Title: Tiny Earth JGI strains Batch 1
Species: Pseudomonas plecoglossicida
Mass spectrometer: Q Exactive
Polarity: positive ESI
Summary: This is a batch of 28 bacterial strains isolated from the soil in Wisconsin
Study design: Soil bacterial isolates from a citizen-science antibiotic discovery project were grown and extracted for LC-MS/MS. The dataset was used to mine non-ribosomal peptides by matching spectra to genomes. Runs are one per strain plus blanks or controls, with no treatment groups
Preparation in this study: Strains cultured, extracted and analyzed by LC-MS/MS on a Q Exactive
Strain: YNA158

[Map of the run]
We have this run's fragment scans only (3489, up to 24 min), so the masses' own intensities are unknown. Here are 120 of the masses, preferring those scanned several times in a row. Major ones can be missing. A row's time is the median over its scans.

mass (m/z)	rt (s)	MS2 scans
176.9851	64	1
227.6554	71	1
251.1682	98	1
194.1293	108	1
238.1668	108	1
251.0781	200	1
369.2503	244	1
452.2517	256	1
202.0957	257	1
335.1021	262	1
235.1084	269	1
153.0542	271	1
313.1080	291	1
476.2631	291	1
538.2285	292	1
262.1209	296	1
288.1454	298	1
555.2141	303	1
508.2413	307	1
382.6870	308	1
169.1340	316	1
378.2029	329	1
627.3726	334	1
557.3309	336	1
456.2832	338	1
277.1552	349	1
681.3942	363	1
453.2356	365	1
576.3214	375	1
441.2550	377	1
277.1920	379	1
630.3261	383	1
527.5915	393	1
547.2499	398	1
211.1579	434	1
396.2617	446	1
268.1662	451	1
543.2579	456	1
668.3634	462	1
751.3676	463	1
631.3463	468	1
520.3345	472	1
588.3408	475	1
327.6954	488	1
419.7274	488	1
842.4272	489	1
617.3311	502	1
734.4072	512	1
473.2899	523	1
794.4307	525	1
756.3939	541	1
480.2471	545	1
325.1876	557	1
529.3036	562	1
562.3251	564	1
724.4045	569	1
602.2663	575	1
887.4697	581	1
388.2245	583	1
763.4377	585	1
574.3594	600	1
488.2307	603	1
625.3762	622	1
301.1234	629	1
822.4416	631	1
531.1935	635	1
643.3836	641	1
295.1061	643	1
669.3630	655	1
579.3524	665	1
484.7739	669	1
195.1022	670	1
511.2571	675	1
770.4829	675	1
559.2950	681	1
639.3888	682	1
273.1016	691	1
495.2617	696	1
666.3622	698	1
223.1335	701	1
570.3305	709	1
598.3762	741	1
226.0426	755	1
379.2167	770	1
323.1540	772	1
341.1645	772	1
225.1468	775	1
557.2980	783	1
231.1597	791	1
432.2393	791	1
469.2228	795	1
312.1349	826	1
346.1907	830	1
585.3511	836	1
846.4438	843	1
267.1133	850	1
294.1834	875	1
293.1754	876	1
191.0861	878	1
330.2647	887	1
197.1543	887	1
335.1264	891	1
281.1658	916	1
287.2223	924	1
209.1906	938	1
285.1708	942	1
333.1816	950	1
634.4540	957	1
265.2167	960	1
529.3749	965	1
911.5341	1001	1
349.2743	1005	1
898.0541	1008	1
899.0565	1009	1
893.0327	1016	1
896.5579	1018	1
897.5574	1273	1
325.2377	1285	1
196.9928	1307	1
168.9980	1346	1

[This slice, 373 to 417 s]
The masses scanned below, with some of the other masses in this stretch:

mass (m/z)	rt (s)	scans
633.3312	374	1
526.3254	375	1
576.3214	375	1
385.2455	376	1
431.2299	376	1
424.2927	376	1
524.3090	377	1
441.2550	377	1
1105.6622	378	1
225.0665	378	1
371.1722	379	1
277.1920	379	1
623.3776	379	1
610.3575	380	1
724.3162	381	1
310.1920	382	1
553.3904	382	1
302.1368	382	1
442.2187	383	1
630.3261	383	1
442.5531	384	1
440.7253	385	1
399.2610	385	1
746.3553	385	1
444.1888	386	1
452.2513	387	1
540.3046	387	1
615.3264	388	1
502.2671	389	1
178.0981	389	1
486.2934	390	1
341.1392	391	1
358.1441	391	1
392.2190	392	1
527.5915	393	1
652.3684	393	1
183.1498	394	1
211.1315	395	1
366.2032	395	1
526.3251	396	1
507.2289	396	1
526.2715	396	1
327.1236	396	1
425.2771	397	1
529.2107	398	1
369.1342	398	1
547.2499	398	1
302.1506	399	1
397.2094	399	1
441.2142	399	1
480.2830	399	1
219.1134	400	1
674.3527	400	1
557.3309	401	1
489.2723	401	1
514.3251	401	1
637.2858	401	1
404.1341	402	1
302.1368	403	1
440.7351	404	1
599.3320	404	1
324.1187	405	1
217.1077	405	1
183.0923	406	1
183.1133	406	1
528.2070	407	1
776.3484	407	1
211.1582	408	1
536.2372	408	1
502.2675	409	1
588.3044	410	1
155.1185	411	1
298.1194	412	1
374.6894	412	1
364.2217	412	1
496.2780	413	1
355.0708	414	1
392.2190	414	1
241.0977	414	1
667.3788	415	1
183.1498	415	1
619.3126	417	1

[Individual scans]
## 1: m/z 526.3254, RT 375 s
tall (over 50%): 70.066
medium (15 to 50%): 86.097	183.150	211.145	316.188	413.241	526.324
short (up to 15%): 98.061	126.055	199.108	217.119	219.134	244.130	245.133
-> Likely formula C25H43N5O7 ([M+H]+, ion C25H44N5O7+). Likely class: Polypeptides.
Peaks: 526.324 C25H44N5O7+ precursor; 413.241 C19H33N4O6+; 316.188 C14H26N3O5+; 245.133 C19H17+; 244.130 C10H18N3O4+; 219.134 C9H19N2O4+; 217.119 C9H17N2O4+; 211.145 C11H19N2O2+; 199.108 C9H15N2O3+; 183.150 C10H19N2O+; 126.055 C6H8NO2+; 98.061 C5H8NO+; 86.097 C5H12N+; 70.066 C4H8N+
Possible structures for C25H43N5O7 [M+H]+ (probability): CCC(C)C(N)C(=O)N1CCCC1C(=O)N1CCCC1C(=O)NC(C(=O)NC(C(=O)O)C(C)C)C(C)O (in silico) (0.07); CC(C)CC(N)C(=O)N1CCCC1C(=O)N1CCCC1C(=O)NC(C(=O)NC(C(=O)O)C(C)C)C(C)O (in silico) (0.05); not listed (0.88)

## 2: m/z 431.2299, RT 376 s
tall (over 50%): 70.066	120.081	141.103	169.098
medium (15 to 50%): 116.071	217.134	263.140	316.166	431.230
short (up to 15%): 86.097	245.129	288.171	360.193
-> Likely formula C22H30N4O5 ([M+H]+, ion C22H31N4O5+).
Peaks: 431.230 C22H31N4O5+ precursor; 360.193 C19H26N3O4+ loss of C3H5NO; 316.166 C17H22N3O3+; 263.140 C14H19N2O3+; 245.129 C14H17N2O2+; 217.134 C13H17N2O+; 169.098 C8H13N2O2+; 141.103 C7H13N2O+; 120.081 C8H10N+; 116.071 C5H10NO2+; 86.097 C5H12N+; 70.066 C4H8N+
Possible structures for C22H30N4O5 [M+H]+ (probability): CC(N)C(=O)N1CCCC1C(=O)NC(Cc1ccccc1)C(=O)N1CCCC1C(=O)O (in silico) (0.22); not listed (0.78)

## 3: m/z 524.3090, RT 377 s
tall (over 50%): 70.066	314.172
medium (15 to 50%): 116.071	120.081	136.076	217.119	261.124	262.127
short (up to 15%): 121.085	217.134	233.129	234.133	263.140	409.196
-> Likely formula C25H41N5O7 ([M+H]+, ion C25H42N5O7+). Likely class: Polypeptides.
Peaks: 409.196 C18H27N5O6+•; 314.172 C14H24N3O5+; 263.140 C14H19N2O3+; 261.124 C14H17N2O3+; 233.129 C13H17N2O2+; 217.134 C13H17N2O+; 217.119 C9H17N2O4+; 136.076 C8H10NO+; 120.081 C8H10N+; 116.071 C5H10NO2+; 70.066 C4H8N+

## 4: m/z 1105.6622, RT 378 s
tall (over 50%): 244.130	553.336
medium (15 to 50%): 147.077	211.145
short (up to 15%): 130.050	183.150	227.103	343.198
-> The ion is C52H89N12O14+.
Peaks: 244.130 C10H18N3O4+; 227.103 C10H15N2O4+; 211.145 C11H19N2O2+; 183.150 C10H19N2O+; 147.077 C5H11N2O3+

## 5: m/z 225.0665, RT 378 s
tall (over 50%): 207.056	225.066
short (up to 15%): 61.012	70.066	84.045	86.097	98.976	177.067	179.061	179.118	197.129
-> Likely phenazine-1-carboxylic acid, O=C(O)c1cccc2nc3ccccc3nc12 or a close isomer (C13H8N2O2, [M+H]+). Likely class: Diazanaphthalenes.
Peaks: 225.066 C13H9N2O2+ precursor; 207.056 C13H7N2O+ loss of H2O; 179.061 C12H7N2+ loss of CH2O2
Possible structures for C13H8N2O2 [M+H]+ (probability): phenazine-1-carboxylic acid, O=C(O)c1cccc2nc3ccccc3nc12 (0.47); not listed (0.53)

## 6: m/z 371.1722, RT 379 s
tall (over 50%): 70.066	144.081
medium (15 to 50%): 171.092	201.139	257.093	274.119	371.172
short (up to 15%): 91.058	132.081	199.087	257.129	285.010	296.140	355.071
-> Likely formula C19H22N4O4 ([M+H]+, ion C19H23N4O4+). Likely class: Carboxylic acids and derivatives.
Peaks: 371.172 C19H23N4O4+ precursor; 296.140 C17H18N3O2+ loss of C2H5NO2; 274.119 C14H16N3O3+ loss of C5H7NO; 257.129 C15H17N2O2+; 257.093 C14H13N2O3+; 201.139 C13H17N2+; 199.087 C12H11N2O+; 171.092 C11H11N2+; 144.081 C10H10N+; 132.081 C9H10N+; 70.066 C4H8N+

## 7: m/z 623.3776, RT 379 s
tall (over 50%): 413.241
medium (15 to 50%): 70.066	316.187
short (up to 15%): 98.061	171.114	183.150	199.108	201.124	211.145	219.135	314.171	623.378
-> Likely formula C30H50N6O8 ([M+H]+, ion C30H51N6O8+).
Peaks: 623.378 C30H51N6O8+ precursor; 413.241 C19H33N4O6+; 316.187 C14H26N3O5+; 219.135 C9H19N2O4+; 211.145 C11H19N2O2+; 199.108 C9H15N2O3+; 183.150 C10H19N2O+; 70.066 C4H8N+
Possible structures for C30H50N6O8 [M+H]+ (probability): CCC(C)C(NC(=O)C1CCCN1)C(=O)N1CCCC1C(=O)N1CCCC1C(=O)NC(C(=O)NC(C(=O)O)C(C)C)C(C)O (in silico) (0.18); not listed (0.82)

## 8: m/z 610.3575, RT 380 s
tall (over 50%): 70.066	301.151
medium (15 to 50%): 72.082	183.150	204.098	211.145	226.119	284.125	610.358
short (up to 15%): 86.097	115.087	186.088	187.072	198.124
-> The ion is C28H48N7O8+.
Peaks: 610.358 C28H48N7O8+ precursor; 301.151 C12H21N4O5+; 284.125 C12H18N3O5+; 226.119 C10H16N3O3+; 211.145 C11H19N2O2+; 204.098 C7H14N3O4+; 198.124 C9H16N3O2+; 187.072 C7H11N2O4+; 186.088 C7H12N3O3+; 183.150 C10H19N2O+; 115.087 C5H11N2O+; 86.097 C5H12N+; 72.082 C4H10N+; 70.066 C4H8N+

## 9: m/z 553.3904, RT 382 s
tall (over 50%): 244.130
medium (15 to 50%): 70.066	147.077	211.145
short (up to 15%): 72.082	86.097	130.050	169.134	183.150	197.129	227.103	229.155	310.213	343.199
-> Fragments with one fitting formula: 147.077 C5H11N2O3+, 130.050 C5H8NO3+. No formula scored well. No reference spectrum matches.

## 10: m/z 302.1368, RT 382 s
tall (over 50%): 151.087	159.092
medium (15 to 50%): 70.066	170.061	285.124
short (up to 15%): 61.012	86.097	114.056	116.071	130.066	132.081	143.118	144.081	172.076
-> Fragments with one fitting formula: 159.092 C10H11N2+, 151.087 C8H11N2O+, 144.081 C10H10N+, 143.118 C7H15N2O+, 132.081 C9H10N+, 130.066 C9H8N+, 116.071 C5H10NO2+, 114.056 C5H8NO2+, 86.097 C5H12N+. No formula scored well. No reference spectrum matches.

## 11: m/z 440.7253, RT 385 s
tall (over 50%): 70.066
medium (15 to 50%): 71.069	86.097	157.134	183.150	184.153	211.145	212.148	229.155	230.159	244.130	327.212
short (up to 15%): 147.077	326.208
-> Fragments with one fitting formula: 157.134 C8H17N2O+, 147.077 C5H11N2O3+, 86.097 C5H12N+. No formula scored well. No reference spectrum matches.

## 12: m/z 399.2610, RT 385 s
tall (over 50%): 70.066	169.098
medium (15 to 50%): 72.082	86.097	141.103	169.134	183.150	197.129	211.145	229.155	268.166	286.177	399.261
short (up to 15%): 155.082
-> Likely formula C19H34N4O5 ([M+H]+, ion C19H35N4O5+). Likely class: Polypeptides.
Peaks: 399.261 C19H35N4O5+ precursor; 286.177 C13H24N3O4+; 268.166 C13H22N3O3+; 229.155 C11H21N2O3+; 211.145 C11H19N2O2+; 197.129 C10H17N2O2+; 183.150 C10H19N2O+; 169.134 C9H17N2O+; 169.098 C8H13N2O2+; 155.082 C7H11N2O2+; 141.103 C7H13N2O+; 86.097 C5H12N+; 72.082 C4H10N+; 70.066 C4H8N+
Possible structures for C19H34N4O5 [M+H]+ (probability): CC(C)CC(NC(=O)C(NC(=O)C1CCCN1C(=O)C(C)N)C(C)C)C(=O)O (in silico) (0.10); CCC(C)C(NC(=O)C(NC(=O)C1CCCN1C(=O)C(C)N)C(C)C)C(=O)O (in silico) (0.05); not listed (0.85)

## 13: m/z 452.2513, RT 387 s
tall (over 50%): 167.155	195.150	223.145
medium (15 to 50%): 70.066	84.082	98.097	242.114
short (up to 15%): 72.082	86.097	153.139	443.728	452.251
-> Fragments with one fitting formula: 167.155 C10H19N2+, 98.097 C6H12N+, 86.097 C5H12N+, 84.082 C5H10N+. Ranked ion formulas (unconfirmed): C21H34N5O6+, score 0.21. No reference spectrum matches.

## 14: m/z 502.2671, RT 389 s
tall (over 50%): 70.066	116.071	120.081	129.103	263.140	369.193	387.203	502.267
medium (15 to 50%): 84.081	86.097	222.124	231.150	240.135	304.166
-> Likely formula C25H35N5O6 ([M+H]+, ion C25H36N5O6+).
Peaks: 502.267 C25H36N5O6+ precursor; 387.203 C20H27N4O4+; 369.193 C20H25N4O3+; 263.140 C14H19N2O3+; 240.135 C11H18N3O3+; 231.150 C14H19N2O+; 222.124 C11H16N3O2+; 129.103 C6H13N2O+; 120.081 C8H10N+; 116.071 C5H10NO2+; 86.097 C5H12N+; 84.081 C5H10N+; 70.066 C4H8N+
Possible structures for C25H35N5O6 [M+H]+ (probability): NCCCCC(NC(=O)C1CCC(=O)N1)C(=O)NC(Cc1ccccc1)C(=O)N1CCCC1C(=O)O (in silico) (0.20); not listed (0.80)

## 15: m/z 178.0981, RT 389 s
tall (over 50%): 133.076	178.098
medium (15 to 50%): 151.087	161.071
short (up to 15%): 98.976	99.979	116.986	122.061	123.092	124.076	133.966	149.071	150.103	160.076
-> Likely formula C9H11N3O ([M+H]+, ion C9H12N3O+).
Peaks: 178.098 C9H12N3O+ precursor; 161.071 C9H9N2O+ loss of NH3; 151.087 C8H11N2O+ loss of HCN; 150.103 C8H12N3+ loss of CO; 149.071 C8H9N2O+ loss of CH3N; 133.076 C8H9N2+ loss of CH3NO; 124.076 C7H10NO+ loss of C2H2N2; 123.092 C7H11N2+ loss of C2HNO; 122.061 C7H8NO+ loss of C2H4N2

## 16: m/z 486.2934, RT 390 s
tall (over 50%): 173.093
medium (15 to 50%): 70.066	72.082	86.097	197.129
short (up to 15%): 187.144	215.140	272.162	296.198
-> Tentative composition C22H40N5O7+.
Peaks: 296.198 C15H26N3O3+; 272.162 C12H22N3O4+; 215.140 C10H19N2O3+; 197.129 C10H17N2O2+; 173.093 C7H13N2O3+; 86.097 C5H12N+; 72.082 C4H10N+; 70.066 C4H8N+
Possible structures for C22H39N5O7 [M+H]+ (probability): CC(C)CC(NC(=O)C(N)C(C)C)C(=O)NC(C(=O)N1CCCC1C(=O)NCC(=O)O)C(C)O (in silico) (0.09); CCC(C)C(NC(=O)C(N)CO)C(=O)NC(C(=O)N1CCCC1C(=O)NCC(=O)O)C(C)CC (in silico) (0.03); not listed (0.88)

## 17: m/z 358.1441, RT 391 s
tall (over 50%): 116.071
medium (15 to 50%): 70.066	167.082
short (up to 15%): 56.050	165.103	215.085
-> Likely formula C15H23N3O5S ([M+H]+, ion C15H24N3O5S+).
Peaks: 215.085 C9H15N2O2S+; 167.082 C8H11N2O2+; 116.071 C5H10NO2+; 70.066 C4H8N+
Possible structures (probability): CSCCC(NC(=O)C1CCC(=O)N1)C(=O)N1CCCC1C(=O)O as [M+H]+ (in silico) (0.20); Glu-Met-Pro, CSCCC(NC(=O)C(N)CCC(=O)O)C(=O)N1CCCC1C(=O)O as [M+H-H2O]+ (0.05); not listed (0.75)

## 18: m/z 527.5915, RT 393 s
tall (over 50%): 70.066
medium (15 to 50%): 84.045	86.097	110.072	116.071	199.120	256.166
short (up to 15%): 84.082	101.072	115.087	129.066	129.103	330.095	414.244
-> Fragments with one fitting formula: 129.103 C6H13N2O+, 129.066 C5H9N2O2+, 116.071 C5H10NO2+, 115.087 C5H11N2O+, 110.072 C5H8N3+, 101.072 C4H9N2O+, 86.097 C5H12N+, 84.082 C5H10N+. No formula scored well. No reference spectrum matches.

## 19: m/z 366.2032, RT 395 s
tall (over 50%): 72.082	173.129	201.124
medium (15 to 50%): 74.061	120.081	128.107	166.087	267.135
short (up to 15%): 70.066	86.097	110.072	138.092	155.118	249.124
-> Likely formula C18H27N3O5 ([M+H]+, ion C18H28N3O5+). Likely class: Polypeptides.
Peaks: 267.135 C13H19N2O4+ loss of C5H9NO; 249.124 C13H17N2O3+; 201.124 C9H17N2O3+; 173.129 C8H17N2O2+; 166.087 C9H12NO2+; 155.118 C8H15N2O+; 138.092 C8H12NO+; 128.107 C7H14NO+; 120.081 C8H10N+; 110.072 C5H8N3+; 86.097 C5H12N+; 74.061 C3H8NO+; 72.082 C4H10N+; 70.066 C4H8N+
Possible structures for C18H27N3O5 [M+H]+ (probability): Val-Thr-Phe, CC(C)C(N)C(=O)NC(C(=O)NC(Cc1ccccc1)C(=O)O)C(C)O (0.26); Thr-Val-Phe, CC(C)C(NC(=O)C(N)C(C)O)C(=O)NC(Cc1ccccc1)C(=O)O (0.08); not listed (0.66)

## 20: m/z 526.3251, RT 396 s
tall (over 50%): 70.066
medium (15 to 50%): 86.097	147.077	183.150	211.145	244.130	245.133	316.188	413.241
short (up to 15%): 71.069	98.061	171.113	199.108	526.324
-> Likely formula C25H43N5O7 ([M+H]+, ion C25H44N5O7+).
Peaks: 526.324 C25H44N5O7+ precursor; 413.241 C19H33N4O6+; 316.188 C14H26N3O5+; 245.133 C19H17+; 244.130 C10H18N3O4+; 211.145 C11H19N2O2+; 199.108 C9H15N2O3+; 183.150 C10H19N2O+; 171.113 C8H15N2O2+; 147.077 C5H11N2O3+; 98.061 C5H8NO+; 86.097 C5H12N+; 70.066 C4H8N+

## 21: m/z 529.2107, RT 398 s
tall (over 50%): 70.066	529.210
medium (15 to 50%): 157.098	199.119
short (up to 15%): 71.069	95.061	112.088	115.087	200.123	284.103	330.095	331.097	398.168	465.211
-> Likely formula C24H34N4O6S ([M+Na]+, ion C24H34N4NaO6S+). Likely class: Polypeptides. Another ion of the same compound would help confirm this.
Peaks: 529.210 C24H34N4NaO6S+ precursor; 465.211 C23H30N4NaO5+ loss of CH4OS; 331.097 C13H19N2O6S+; 284.103 C15H14N3O3+; 199.119 C8H15N4O2+; 157.098 C7H13N2O2+; 115.087 C5H11N2O+; 112.088 C5H10N3+; 95.061 C5H7N2+; 70.066 C4H8N+

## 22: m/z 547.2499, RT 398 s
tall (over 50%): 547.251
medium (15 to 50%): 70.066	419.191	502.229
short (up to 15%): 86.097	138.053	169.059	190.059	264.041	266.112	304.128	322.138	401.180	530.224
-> Likely formula C23H36N6O8 ([M+Na]+, ion C23H36N6NaO8+). Likely class: Polypeptides.
Peaks: 547.251 C23H36N6NaO8+ precursor; 530.224 C23H33N5NaO8+ loss of NH3; 502.229 C22H33N5NaO7+ loss of CH3NO; 322.138 C13H21N3NaO5+; 304.128 C13H19N3NaO4+; 266.112 C10H17N3NaO4+; 190.059 C7H9N3NaO2+; 169.059 C5H10N2NaO3+; 138.053 C5H9NNaO2+; 86.097 C5H12N+; 70.066 C4H8N+

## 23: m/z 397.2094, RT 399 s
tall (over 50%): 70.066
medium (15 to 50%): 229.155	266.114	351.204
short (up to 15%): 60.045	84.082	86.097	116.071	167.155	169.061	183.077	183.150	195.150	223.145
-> Likely formula C18H28N4O6 ([M+H]+, ion C18H29N4O6+). Likely class: Polypeptides.
Peaks: 351.204 C17H27N4O4+ loss of CH2O2; 266.114 C12H16N3O4+; 229.155 C11H21N2O3+; 223.145 C12H19N2O2+; 195.150 C11H19N2O+; 183.150 C10H19N2O+; 167.155 C10H19N2+; 116.071 C5H10NO2+; 86.097 C5H12N+; 70.066 C4H8N+
Possible structures for C18H28N4O6 [M+H]+ (probability): CCC(C)C(NC(=O)C1CCCN1C(=O)CNC(=O)C1CCC(=O)N1)C(=O)O (in silico) (0.11); CC(C)CC(NC(=O)C1CCCN1C(=O)CNC(=O)C1CCC(=O)N1)C(=O)O (in silico) (0.03); not listed (0.86)

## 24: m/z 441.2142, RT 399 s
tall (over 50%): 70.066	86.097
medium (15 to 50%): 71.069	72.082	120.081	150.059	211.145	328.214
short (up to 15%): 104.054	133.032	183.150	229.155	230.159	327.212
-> Fragments with one fitting formula: 120.081 C8H10N+, 86.097 C5H12N+. No formula scored well. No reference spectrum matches.

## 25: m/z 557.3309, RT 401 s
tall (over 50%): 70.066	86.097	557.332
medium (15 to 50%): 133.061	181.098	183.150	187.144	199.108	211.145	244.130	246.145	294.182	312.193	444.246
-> Likely formula C25H44N6O8 ([M+H]+, ion C25H45N6O8+).
Peaks: 557.332 C25H45N6O8+ precursor; 444.246 C19H34N5O7+; 312.193 C15H26N3O4+; 294.182 C15H24N3O3+; 246.145 C10H20N3O4+; 244.130 C10H18N3O4+; 211.145 C11H19N2O2+; 199.108 C9H15N2O3+; 187.144 C9H19N2O2+; 183.150 C10H19N2O+; 181.098 C9H13N2O2+; 133.061 C4H9N2O3+; 86.097 C5H12N+; 70.066 C4H8N+

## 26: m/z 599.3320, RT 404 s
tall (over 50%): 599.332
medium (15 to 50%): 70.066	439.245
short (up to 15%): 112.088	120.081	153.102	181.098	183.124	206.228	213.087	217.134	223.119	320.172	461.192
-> Likely formula C29H42N8O6 ([M+H]+, ion C29H43N8O6+). A better scan would help confirm this.
Peaks: 599.332 C29H43N8O6+ precursor; 461.192 C19H25N8O6+; 439.245 C20H33N5O6+•; 320.172 C13H20N8O2+•; 217.134 C13H17N2O+; 213.087 C7H11N5O3+•; 183.124 C8H15N4O+; 181.098 C9H13N2O2+; 153.102 C8H13N2O+; 120.081 C8H10N+; 112.088 C5H10N3+; 70.066 C4H8N+

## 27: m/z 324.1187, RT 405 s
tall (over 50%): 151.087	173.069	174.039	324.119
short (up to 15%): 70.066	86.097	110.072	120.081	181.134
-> Fragments with one fitting formula: 151.087 C8H11N2O+, 120.081 C8H10N+, 110.072 C5H8N3+. No formula scored well. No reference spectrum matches.

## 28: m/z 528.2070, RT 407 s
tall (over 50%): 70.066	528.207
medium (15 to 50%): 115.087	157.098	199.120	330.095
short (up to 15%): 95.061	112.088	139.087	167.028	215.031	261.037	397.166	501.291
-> [M+H]+ of C21H33N7O5S2; a weak lead is Pseudotetratide A, CSCCC(NC(=O)c1csc(C2CCCN2C(=O)C(CCCNC(=N)N)NC(C)=O)n1)C(=O)O or something close to it. Likely class: Carboxylic acids and derivatives.
Peaks: 528.207 C21H34N7O5S2+ precursor; 397.166 C16H25N6O4S+; 330.095 C13H20N3O3S2+; 199.120 C8H15N4O2+; 167.028 C7H7N2OS+; 157.098 C7H13N2O2+; 139.087 C7H11N2O+; 115.087 C5H11N2O+; 112.088 C5H10N3+; 95.061 C5H7N2+; 70.066 C4H8N+
Possible structures for C21H33N7O5S2 [M+H]+ (probability): Pseudotetratide A, CSCCC(NC(=O)c1csc(C2CCCN2C(=O)C(CCCNC(=N)N)NC(C)=O)n1)C(=O)O (0.42); not listed (0.58)

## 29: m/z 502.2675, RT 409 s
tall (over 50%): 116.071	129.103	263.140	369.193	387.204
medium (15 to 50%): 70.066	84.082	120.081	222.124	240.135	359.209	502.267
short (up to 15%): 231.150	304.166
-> Likely formula C25H35N5O6 ([M+H]+, ion C25H36N5O6+).
Peaks: 502.267 C25H36N5O6+ precursor; 387.204 C20H27N4O4+; 369.193 C20H25N4O3+; 359.209 C19H27N4O3+; 304.166 C16H22N3O3+; 263.140 C14H19N2O3+; 240.135 C11H18N3O3+; 231.150 C14H19N2O+; 222.124 C11H16N3O2+; 129.103 C6H13N2O+; 120.081 C8H10N+; 116.071 C5H10NO2+; 84.082 C5H10N+; 70.066 C4H8N+
Possible structures for C25H35N5O6 [M+H]+ (probability): NCCCCC(NC(=O)C1CCC(=O)N1)C(=O)NC(Cc1ccccc1)C(=O)N1CCCC1C(=O)O (in silico) (0.20); not listed (0.80)

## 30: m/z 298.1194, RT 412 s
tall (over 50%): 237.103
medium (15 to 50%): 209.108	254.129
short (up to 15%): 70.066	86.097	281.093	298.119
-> The ion is C16H16N3O3+.
Peaks: 298.119 C16H16N3O3+ precursor; 254.129 C15H16N3O+ loss of CO2; 237.103 C15H13N2O+ loss of CH3NO2; 209.108 C14H13N2+ loss of C2H3NO3; 70.066 C4H8N+

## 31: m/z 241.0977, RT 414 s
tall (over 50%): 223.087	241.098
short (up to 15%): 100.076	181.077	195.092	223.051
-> Likely formula C14H12N2O2 ([M+H]+, ion C14H13N2O2+).
Peaks: 241.098 C14H13N2O2+ precursor; 223.087 C14H11N2O+ loss of H2O; 195.092 C13H11N2+ loss of CH2O2; 181.077 C12H9N2+ loss of C2H4O2
Possible structures for C14H12N2O2 [M+H]+ (probability): O=C(O)CCc1nccc2c1[nH]c1ccccc12 (0.15); not listed (0.85)

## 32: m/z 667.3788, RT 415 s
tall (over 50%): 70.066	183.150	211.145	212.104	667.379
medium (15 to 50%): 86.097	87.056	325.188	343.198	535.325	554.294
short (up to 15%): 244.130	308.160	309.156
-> Tentative composition C30H51N8O9+.
Peaks: 667.379 C30H51N8O9+ precursor; 554.294 C24H40N7O8+; 535.325 C26H43N6O6+; 325.188 C15H25N4O4+; 244.130 C10H18N3O4+; 212.104 C9H14N3O3+; 211.145 C11H19N2O2+; 183.150 C10H19N2O+; 87.056 C3H7N2O+; 86.097 C5H12N+; 70.066 C4H8N+

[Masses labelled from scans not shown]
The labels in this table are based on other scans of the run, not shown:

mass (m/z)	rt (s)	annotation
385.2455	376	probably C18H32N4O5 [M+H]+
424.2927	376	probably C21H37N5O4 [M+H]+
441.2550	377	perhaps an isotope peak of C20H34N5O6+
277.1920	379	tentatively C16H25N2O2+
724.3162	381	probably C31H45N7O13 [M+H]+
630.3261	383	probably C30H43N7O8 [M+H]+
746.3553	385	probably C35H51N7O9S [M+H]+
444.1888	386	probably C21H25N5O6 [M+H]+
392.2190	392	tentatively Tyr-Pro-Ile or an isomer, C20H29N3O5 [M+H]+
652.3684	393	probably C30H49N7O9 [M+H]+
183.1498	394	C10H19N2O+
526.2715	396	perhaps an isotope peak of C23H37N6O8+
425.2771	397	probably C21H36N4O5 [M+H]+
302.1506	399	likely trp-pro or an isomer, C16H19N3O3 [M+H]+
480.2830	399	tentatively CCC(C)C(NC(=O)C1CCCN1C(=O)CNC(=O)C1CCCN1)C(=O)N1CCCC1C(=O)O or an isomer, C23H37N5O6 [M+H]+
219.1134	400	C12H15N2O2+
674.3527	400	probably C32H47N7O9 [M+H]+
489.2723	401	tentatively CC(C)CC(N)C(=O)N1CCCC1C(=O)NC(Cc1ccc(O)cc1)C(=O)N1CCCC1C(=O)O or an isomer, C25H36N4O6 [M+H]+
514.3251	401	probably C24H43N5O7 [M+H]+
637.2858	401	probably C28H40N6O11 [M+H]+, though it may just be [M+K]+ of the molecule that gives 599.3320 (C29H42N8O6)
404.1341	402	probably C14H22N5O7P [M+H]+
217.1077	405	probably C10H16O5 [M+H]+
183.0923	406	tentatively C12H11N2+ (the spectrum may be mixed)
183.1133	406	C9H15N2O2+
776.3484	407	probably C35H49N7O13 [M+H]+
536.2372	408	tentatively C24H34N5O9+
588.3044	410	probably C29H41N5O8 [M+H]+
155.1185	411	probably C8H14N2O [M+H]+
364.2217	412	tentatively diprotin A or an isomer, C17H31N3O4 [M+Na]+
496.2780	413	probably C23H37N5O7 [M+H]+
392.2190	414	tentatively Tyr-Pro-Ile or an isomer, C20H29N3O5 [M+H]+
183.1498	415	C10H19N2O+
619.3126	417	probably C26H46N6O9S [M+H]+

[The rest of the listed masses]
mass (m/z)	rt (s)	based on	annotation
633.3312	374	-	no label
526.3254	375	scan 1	probably C25H43N5O7 [M+H]+
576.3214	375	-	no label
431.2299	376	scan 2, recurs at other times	probably C22H30N4O5 [M+H]+ (perhaps background, or a peak's tail)
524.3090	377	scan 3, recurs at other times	probably C25H41N5O7 [M+H]+ (perhaps background, or a peak's tail)
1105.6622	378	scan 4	C52H89N12O14+
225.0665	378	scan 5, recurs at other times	likely phenazine-1-carboxylic acid or an isomer, C13H8N2O2 [M+H]+ (perhaps background, or a peak's tail)
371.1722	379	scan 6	probably C19H22N4O4 [M+H]+
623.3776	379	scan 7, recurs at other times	probably C30H50N6O8 [M+H]+ (perhaps background, or a peak's tail)
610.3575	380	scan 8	C28H48N7O8+
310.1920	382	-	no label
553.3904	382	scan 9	no label
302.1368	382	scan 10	no label
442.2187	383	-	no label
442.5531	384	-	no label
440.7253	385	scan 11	no label
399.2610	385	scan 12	probably C19H34N4O5 [M+H]+
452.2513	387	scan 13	no label
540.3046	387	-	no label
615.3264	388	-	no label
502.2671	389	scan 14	probably C25H35N5O6 [M+H]+
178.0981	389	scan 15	probably C9H11N3O [M+H]+
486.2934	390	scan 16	tentatively C22H40N5O7+
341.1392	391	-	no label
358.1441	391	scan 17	probably C15H23N3O5S [M+H]+
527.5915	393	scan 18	no label
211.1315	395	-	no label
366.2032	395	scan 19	probably C18H27N3O5 [M+H]+
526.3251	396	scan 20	probably C25H43N5O7 [M+H]+
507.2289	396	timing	probably [M+H]+ of the molecule that gives 529.2107 (C24H34N4O6S)
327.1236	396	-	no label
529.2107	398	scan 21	probably C24H34N4O6S [M+Na]+
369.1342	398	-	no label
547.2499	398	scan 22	probably C23H36N6O8 [M+Na]+
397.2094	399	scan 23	probably C18H28N4O6 [M+H]+
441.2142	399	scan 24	no label
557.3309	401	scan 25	probably C25H44N6O8 [M+H]+
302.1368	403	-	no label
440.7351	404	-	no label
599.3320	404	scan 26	probably C29H42N8O6 [M+H]+
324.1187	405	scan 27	no label
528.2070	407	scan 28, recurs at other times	tentatively Pseudotetratide A or an isomer, C21H33N7O5S2 [M+H]+ (perhaps background, or a peak's tail)
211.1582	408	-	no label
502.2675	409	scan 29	probably C25H35N5O6 [M+H]+
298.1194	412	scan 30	C16H16N3O3+
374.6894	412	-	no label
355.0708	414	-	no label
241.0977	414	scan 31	probably C14H12N2O2 [M+H]+
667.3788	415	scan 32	tentatively C30H51N8O9+

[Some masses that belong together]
- At 398 s, 2 masses probably come from one molecule, C24H34N4O6S: 529.2107 [M+Na]+ and 507.2289 [M+H]+.